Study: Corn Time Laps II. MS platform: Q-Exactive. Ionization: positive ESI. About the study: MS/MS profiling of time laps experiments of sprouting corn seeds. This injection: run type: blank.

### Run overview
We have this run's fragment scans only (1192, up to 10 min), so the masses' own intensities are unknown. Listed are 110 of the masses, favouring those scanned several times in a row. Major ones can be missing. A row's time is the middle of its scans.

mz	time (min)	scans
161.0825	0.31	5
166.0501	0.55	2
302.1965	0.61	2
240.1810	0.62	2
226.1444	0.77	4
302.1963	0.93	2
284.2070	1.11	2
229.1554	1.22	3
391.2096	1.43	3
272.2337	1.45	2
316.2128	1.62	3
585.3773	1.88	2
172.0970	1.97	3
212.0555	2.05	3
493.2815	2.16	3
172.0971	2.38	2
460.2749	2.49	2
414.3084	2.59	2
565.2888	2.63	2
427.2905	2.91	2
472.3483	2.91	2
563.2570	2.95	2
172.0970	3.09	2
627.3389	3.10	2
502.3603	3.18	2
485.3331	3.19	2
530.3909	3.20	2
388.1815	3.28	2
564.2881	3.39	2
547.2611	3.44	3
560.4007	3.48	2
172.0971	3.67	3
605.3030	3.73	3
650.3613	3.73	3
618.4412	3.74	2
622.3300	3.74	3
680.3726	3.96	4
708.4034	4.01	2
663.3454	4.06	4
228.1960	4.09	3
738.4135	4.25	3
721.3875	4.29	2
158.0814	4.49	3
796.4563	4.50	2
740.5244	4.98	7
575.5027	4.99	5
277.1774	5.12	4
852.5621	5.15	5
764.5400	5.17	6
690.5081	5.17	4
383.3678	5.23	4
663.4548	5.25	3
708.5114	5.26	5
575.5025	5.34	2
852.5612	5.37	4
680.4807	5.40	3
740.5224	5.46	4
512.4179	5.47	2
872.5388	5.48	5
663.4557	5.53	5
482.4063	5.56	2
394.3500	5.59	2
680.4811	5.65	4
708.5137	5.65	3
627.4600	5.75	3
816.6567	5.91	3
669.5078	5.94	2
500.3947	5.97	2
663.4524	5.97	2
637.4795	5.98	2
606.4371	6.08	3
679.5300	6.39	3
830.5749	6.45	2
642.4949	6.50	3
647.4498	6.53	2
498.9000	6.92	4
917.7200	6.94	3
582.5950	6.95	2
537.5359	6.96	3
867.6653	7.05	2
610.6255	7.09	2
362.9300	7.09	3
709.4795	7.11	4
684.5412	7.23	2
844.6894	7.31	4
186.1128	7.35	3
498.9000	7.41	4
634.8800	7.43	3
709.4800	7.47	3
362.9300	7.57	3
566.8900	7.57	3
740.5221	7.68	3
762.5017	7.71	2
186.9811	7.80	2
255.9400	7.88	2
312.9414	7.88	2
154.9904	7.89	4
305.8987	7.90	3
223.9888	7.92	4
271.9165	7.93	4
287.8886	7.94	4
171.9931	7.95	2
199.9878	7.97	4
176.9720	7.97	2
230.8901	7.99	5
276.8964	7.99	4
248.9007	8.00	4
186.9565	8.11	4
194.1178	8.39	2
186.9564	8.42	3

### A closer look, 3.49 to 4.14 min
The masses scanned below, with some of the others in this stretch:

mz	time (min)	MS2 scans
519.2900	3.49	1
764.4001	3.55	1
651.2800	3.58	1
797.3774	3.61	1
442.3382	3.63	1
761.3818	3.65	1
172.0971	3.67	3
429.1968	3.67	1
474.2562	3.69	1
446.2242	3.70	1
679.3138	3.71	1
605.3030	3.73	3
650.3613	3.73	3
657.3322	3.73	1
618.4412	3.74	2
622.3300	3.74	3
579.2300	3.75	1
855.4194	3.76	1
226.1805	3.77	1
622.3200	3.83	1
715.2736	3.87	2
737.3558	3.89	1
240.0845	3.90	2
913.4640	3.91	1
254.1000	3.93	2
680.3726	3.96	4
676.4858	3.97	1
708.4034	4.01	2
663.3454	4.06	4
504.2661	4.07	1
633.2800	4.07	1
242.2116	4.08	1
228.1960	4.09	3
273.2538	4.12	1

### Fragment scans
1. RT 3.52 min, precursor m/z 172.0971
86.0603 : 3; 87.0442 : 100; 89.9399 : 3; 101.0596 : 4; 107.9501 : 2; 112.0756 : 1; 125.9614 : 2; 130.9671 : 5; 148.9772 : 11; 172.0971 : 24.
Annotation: Tentative composition C8H14NO3+. Possibly formed in the source. (p = 0.79).
Peaks: 87.0442 = C4H7O2+ loss of C4H7NO; 101.0596 = C5H9O2+ loss of C3H5NO; 172.0971 = C8H14NO3+ precursor

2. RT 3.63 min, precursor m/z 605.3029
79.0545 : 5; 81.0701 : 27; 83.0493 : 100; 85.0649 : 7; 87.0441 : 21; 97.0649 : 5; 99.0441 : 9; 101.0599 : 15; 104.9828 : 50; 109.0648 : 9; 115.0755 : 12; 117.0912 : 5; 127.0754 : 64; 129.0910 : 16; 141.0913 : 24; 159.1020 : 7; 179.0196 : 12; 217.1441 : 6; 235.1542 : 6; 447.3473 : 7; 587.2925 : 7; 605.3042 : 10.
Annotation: Candidate ion formulas, none certain: C25H49O16+ 0.76. The first would be C25H48O16 as [M+H]+. If C25H49O16+: assigned ions: 587.2925 C25H47O15+, 235.1542 C11H23O5+, 217.1441 C11H21O4+, 179.0196 C5H7O7+, 159.1020 C8H15O3+, 141.0913 C8H13O2+, 129.0910 C7H13O2+, 127.0754 C7H11O2+, 117.0912 C6H13O2+, 115.0755 C6H11O2+, 109.0648 C7H9O+, 104.9828 C2HO5+, 101.0599 C5H9O2+, 99.0441 C5H7O2+, 97.0649 C6H9O+, 87.0441 C4H7O2+, 85.0649 C5H9O+, 83.0493 C5H7O+, 81.0701 C6H9+, 79.0545 C6H7+.

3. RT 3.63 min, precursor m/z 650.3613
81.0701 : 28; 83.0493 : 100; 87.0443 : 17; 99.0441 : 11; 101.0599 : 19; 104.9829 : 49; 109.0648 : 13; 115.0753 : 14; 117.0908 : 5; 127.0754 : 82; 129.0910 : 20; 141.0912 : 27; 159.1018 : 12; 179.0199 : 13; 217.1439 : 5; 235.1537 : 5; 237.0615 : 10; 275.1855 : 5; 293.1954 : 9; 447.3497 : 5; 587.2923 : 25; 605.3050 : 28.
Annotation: Precursor loses C2H7N to 605.3050. Small ions: 87.0443 C4H7O2+, 81.0701 C6H9+.

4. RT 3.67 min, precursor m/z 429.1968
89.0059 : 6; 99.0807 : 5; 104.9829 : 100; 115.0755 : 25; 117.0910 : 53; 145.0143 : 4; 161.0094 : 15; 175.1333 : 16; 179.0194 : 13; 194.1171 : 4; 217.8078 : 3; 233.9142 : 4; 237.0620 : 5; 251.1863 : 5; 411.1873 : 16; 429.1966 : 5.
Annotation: Tentative composition C18H37O7S2+. Another ion of the same compound would help confirm this. (p = 0.74).
Peaks: 89.0059 = C3H5OS+; 99.0807 = C6H11O+; 115.0755 = C6H11O2+; 117.0910 = C6H13O2+; 145.0143 = C6H9S2+; 161.0094 = C6H9OS2+; 175.1333 = C9H19O3+; 237.0620 = C9H17O3S2+; 251.1863 = C12H27O5+; 411.1873 = C18H35O6S2+ loss of H2O; 429.1966 = C18H37O7S2+ precursor

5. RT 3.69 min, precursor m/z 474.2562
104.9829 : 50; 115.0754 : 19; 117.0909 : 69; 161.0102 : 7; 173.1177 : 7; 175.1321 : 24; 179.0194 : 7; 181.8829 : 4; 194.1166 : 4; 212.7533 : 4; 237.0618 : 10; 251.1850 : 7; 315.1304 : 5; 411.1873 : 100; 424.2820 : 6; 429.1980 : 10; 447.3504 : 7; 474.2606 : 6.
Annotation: Tentative composition C20H36N5O8+. This spectrum alone may not be enough to confirm it. (p = 0.52).
Peaks: 104.9829 = C2HO5+; 115.0754 = C6H11O2+; 117.0909 = C6H13O2+; 173.1177 = C9H17O3+; 175.1321 = C9H19O3+; 251.1850 = C12H27O5+; 315.1304 = C12H19N4O6+; 411.1873 = C18H27N4O7+; 429.1980 = C18H29N4O8+ loss of C2H7N; 474.2606 = C20H36N5O8+ precursor

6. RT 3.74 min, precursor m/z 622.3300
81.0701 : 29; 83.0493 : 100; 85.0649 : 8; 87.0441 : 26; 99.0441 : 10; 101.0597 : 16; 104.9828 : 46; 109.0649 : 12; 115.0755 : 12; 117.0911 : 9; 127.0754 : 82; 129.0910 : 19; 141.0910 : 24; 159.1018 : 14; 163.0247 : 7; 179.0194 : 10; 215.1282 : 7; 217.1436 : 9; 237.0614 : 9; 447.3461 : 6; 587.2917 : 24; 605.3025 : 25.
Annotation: Precursor loses NH3 to 605.3025, H2O + NH3 to 587.2917. Small ions: 87.0441 C4H7O2+, 81.0701 C6H9+. Candidate ion formulas, none certain: C25H52NO16+ 0.17.

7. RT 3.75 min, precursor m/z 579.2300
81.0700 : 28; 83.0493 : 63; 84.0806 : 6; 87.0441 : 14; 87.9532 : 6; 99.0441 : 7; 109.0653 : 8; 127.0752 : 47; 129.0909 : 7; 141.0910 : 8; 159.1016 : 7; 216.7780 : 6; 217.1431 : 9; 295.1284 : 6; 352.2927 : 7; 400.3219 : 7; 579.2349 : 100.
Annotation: Small ions: 109.0653 C7H9O+, 87.0441 C4H7O2+, 84.0806 C5H10N+, 81.0700 C6H9+.

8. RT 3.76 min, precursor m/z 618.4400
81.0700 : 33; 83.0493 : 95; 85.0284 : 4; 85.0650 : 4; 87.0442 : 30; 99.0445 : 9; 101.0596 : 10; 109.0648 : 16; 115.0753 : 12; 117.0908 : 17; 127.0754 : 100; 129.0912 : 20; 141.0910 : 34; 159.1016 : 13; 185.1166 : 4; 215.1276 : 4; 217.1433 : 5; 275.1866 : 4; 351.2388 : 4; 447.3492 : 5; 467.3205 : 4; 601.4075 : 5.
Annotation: C29H64NO12+; most likely C29H60O12 as [M+NH4]+. No structure assigned. (p = 0.95).
Peaks: 81.0700 = C6H9+; 83.0493 = C5H7O+; 85.0650 = C5H9O+; 87.0442 = C4H7O2+; 99.0445 = C5H7O2+; 101.0596 = C5H9O2+; 109.0648 = C7H9O+; 115.0753 = C6H11O2+; 117.0908 = C6H13O2+; 127.0754 = C7H11O2+; 129.0912 = C7H13O2+; 141.0910 = C8H13O2+; 159.1016 = C8H15O3+; 185.1166 = C10H17O3+; 215.1276 = C11H19O4+; 217.1433 = C11H21O4+

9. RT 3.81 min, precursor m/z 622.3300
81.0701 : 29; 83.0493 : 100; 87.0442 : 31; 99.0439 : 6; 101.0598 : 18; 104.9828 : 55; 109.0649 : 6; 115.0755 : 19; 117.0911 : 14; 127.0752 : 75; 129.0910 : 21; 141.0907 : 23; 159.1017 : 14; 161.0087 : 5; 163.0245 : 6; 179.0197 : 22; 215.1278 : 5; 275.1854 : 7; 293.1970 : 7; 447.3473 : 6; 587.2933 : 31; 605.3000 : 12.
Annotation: Precursor loses H2O + NH3 to 587.2933. Small ions: 87.0442 C4H7O2+, 81.0701 C6H9+. Candidate ion formulas, none certain: C25H52NO16+ 0.14; C31H48N3O10+ 0.12.

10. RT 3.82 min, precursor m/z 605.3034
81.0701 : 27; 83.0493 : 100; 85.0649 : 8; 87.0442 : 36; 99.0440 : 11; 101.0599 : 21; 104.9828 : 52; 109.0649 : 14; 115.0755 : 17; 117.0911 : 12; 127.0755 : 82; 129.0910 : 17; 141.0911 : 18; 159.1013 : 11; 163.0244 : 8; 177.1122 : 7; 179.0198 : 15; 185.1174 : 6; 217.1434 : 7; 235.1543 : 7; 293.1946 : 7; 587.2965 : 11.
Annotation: Candidate ion formulas, none certain: C25H49O16+ 0.71. The first would be C25H48O16 as [M+H]+. If C25H49O16+: fragment formulas: 293.1946 C14H29O6+, 235.1543 C11H23O5+, 217.1434 C11H21O4+, 185.1174 C10H17O3+, 179.0198 C5H7O7+, 177.1122 C8H17O4+, 163.0244 C5H7O6+, 159.1013 C8H15O3+, 141.0911 C8H13O2+, 129.0910 C7H13O2+, 127.0755 C7H11O2+, 117.0911 C6H13O2+, 115.0755 C6H11O2+, 109.0649 C7H9O+, 104.9828 C2HO5+, 101.0599 C5H9O2+, 99.0440 C5H7O2+, 87.0442 C4H7O2+, 85.0649 C5H9O+, 83.0493 C5H7O+, 81.0701 C6H9+.

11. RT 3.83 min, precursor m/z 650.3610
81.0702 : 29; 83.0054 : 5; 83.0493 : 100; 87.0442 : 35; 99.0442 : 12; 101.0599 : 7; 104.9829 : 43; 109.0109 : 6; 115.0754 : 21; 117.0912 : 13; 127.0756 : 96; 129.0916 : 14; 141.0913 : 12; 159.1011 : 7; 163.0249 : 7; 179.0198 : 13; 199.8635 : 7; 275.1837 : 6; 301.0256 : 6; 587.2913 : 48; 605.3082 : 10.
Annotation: Small ions: 141.0913 C8H13O2+, 129.0916 C7H13O2+, 87.0442 C4H7O2+, 81.0702 C6H9+.

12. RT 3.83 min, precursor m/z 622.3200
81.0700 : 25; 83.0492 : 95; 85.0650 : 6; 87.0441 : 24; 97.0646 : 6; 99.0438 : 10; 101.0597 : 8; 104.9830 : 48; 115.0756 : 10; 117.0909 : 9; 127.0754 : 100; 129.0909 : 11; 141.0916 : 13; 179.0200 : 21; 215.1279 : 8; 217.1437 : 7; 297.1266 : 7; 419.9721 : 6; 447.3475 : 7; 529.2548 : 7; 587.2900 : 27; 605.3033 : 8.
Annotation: Small ions: 141.0916 C8H13O2+, 87.0441 C4H7O2+, 81.0700 C6H9+.

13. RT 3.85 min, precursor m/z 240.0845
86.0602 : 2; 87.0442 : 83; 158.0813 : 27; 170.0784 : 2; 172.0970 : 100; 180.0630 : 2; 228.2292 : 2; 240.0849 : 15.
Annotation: C9H15NNaO5+; most likely C9H15NO5 as [M+Na]+. No structure assigned. (p = 0.90). Class: Carboxylic acids and derivatives. Another ion of the same compound would help confirm this.
Peaks: 87.0442 = C4H7O2+; 158.0813 = C7H12NO3+ loss of C2H3NaO2; 172.0970 = C8H14NO3+ loss of CHNaO2; 240.0849 = C9H15NNaO5+ precursor

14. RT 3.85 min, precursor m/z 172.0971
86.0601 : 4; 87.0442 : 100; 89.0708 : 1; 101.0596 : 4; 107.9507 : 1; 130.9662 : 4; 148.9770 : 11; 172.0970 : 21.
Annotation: The ion is C8H14NO3+. This scan alone may not settle the call. (p = 0.97).
Peaks: 87.0442 = C4H7O2+ loss of C4H7NO; 172.0970 = C8H14NO3+ precursor

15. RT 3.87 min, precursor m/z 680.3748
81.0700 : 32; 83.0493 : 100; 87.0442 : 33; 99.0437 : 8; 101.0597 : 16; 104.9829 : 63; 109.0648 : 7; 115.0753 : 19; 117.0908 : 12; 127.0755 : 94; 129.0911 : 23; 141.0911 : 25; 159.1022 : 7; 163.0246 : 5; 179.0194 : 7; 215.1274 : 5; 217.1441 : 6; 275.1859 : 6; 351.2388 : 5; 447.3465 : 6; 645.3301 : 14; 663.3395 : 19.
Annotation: Small ions: 159.1022 C8H15O3+, 87.0442 C4H7O2+, 81.0700 C6H9+.

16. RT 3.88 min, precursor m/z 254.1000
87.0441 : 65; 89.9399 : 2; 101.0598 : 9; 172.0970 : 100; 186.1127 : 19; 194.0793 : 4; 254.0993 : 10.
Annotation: Tentatively 2-[acetyl(2-acetyloxyethyl)amino]ethyl acetate, CC(=O)OCCN(CCOC(C)=O)C(C)=O (C10H17NO5, [M+Na]+). (p = 0.65). Class: Carboxylic acids and derivatives.
Chance of each structure for C10H17NO5 [M+Na]+: 2-[acetyl(2-acetyloxyethyl)amino]ethyl acetate, CC(=O)OCCN(CCOC(C)=O)C(C)=O: 65%; not listed: 35%
Peaks: 87.0441 = C4H7O2+; 101.0598 = C5H9O2+; 172.0970 = C8H14NO3+ loss of C2H3NaO2; 186.1127 = C9H16NO3+ loss of CHNaO2; 254.0993 = C10H17NNaO5+ precursor

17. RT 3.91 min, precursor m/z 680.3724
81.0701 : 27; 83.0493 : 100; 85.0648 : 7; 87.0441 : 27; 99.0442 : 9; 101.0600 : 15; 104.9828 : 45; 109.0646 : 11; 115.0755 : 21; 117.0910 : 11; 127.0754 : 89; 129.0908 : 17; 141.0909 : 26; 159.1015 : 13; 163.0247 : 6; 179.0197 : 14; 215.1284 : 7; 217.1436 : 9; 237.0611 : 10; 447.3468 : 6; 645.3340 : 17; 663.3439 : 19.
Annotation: Precursor loses NH3 to 663.3439, H2O + NH3 to 645.3340. Small ions: 87.0441 C4H7O2+, 81.0701 C6H9+. Candidate ion formulas, none certain: C28H58NO17+ 0.21.

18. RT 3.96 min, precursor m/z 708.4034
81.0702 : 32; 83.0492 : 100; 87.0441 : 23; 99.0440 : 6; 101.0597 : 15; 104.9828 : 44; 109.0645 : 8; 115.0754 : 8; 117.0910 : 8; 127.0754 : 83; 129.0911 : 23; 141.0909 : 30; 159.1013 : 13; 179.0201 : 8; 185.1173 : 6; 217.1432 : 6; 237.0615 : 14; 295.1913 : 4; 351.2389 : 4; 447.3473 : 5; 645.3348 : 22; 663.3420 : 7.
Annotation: Small ions: 87.0441 C4H7O2+, 81.0702 C6H9+.

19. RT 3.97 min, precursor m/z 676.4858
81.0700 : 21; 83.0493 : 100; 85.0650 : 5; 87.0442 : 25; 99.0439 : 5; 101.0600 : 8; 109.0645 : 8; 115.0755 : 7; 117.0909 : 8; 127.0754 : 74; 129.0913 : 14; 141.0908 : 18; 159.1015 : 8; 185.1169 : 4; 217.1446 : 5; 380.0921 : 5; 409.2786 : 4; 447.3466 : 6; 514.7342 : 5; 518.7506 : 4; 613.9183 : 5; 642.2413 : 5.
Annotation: C32H70NO13+; most likely C32H66O13 as [M+NH4]+. No structure assigned. (p = 0.77).
Peaks: 81.0700 = C6H9+; 83.0493 = C5H7O+; 85.0650 = C5H9O+; 87.0442 = C4H7O2+; 99.0439 = C5H7O2+; 101.0600 = C5H9O2+; 109.0645 = C7H9O+; 115.0755 = C6H11O2+; 117.0909 = C6H13O2+; 127.0754 = C7H11O2+; 129.0913 = C7H13O2+; 141.0908 = C8H13O2+; 159.1015 = C8H15O3+; 185.1169 = C10H17O3+; 217.1446 = C11H21O4+

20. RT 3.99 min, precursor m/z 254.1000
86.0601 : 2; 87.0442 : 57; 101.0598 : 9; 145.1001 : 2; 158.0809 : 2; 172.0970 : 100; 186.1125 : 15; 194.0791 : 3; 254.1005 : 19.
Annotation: Tentatively 2-[acetyl(2-acetyloxyethyl)amino]ethyl acetate, CC(=O)OCCN(CCOC(C)=O)C(C)=O (C10H17NO5, [M+Na]+). (p = 0.65). Class: Carboxylic acids and derivatives.
Chance of each structure for C10H17NO5 [M+Na]+: 2-[acetyl(2-acetyloxyethyl)amino]ethyl acetate, CC(=O)OCCN(CCOC(C)=O)C(C)=O: 65%; not listed: 35%
Peaks: 87.0442 = C4H7O2+; 101.0598 = C5H9O2+; 172.0970 = C8H14NO3+ loss of C2H3NaO2; 186.1125 = C9H16NO3+ loss of CHNaO2; 254.1005 = C10H17NNaO5+ precursor

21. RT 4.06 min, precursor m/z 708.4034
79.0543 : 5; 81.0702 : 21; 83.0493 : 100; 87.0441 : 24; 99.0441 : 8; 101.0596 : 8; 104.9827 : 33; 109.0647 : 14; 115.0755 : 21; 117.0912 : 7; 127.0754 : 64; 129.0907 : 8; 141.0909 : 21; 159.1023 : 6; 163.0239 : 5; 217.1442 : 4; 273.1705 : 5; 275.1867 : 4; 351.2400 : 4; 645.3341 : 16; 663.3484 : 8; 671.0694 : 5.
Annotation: Small ions: 159.1023 C8H15O3+, 87.0441 C4H7O2+, 81.0702 C6H9+.

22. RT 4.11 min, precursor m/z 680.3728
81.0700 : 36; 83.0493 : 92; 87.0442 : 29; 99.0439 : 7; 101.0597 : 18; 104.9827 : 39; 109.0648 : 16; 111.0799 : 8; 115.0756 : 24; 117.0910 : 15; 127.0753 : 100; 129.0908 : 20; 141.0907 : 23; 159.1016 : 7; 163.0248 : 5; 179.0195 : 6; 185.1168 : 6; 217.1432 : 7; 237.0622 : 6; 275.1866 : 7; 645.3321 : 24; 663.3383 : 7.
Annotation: Small ions: 115.0756 C6H11O2+, 87.0442 C4H7O2+, 81.0700 C6H9+.

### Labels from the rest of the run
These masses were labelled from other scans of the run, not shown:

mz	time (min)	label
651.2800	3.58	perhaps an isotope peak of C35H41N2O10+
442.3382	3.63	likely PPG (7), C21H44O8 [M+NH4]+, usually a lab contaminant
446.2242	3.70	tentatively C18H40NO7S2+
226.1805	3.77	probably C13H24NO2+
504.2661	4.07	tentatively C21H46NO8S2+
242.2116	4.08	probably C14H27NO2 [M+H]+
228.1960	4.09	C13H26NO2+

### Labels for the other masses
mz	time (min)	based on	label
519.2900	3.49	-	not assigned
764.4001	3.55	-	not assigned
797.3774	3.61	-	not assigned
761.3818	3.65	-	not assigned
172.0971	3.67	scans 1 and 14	tentatively C8H14NO3+
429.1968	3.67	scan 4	tentatively C18H37O7S2+
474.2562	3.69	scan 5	tentatively C20H36N5O8+
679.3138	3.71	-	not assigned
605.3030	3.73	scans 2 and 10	not assigned
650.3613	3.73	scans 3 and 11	not assigned
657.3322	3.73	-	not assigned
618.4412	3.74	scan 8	probably C29H60O12 [M+NH4]+
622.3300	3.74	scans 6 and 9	not assigned
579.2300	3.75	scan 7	not assigned
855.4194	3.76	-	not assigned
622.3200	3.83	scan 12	not assigned
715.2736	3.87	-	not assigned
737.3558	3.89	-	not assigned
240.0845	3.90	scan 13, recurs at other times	probably C9H15NO5 [M+Na]+ (perhaps background, or a peak's tail)
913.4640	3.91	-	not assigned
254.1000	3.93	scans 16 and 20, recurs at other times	tentatively 2-[acetyl(2-acetyloxyethyl)amino]ethyl acetate, C10H17NO5 [M+Na]+, usually a lab contaminant (perhaps background, or a peak's tail)
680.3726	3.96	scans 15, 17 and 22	not assigned
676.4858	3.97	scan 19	probably C32H66O13 [M+NH4]+
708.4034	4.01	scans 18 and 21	not assigned
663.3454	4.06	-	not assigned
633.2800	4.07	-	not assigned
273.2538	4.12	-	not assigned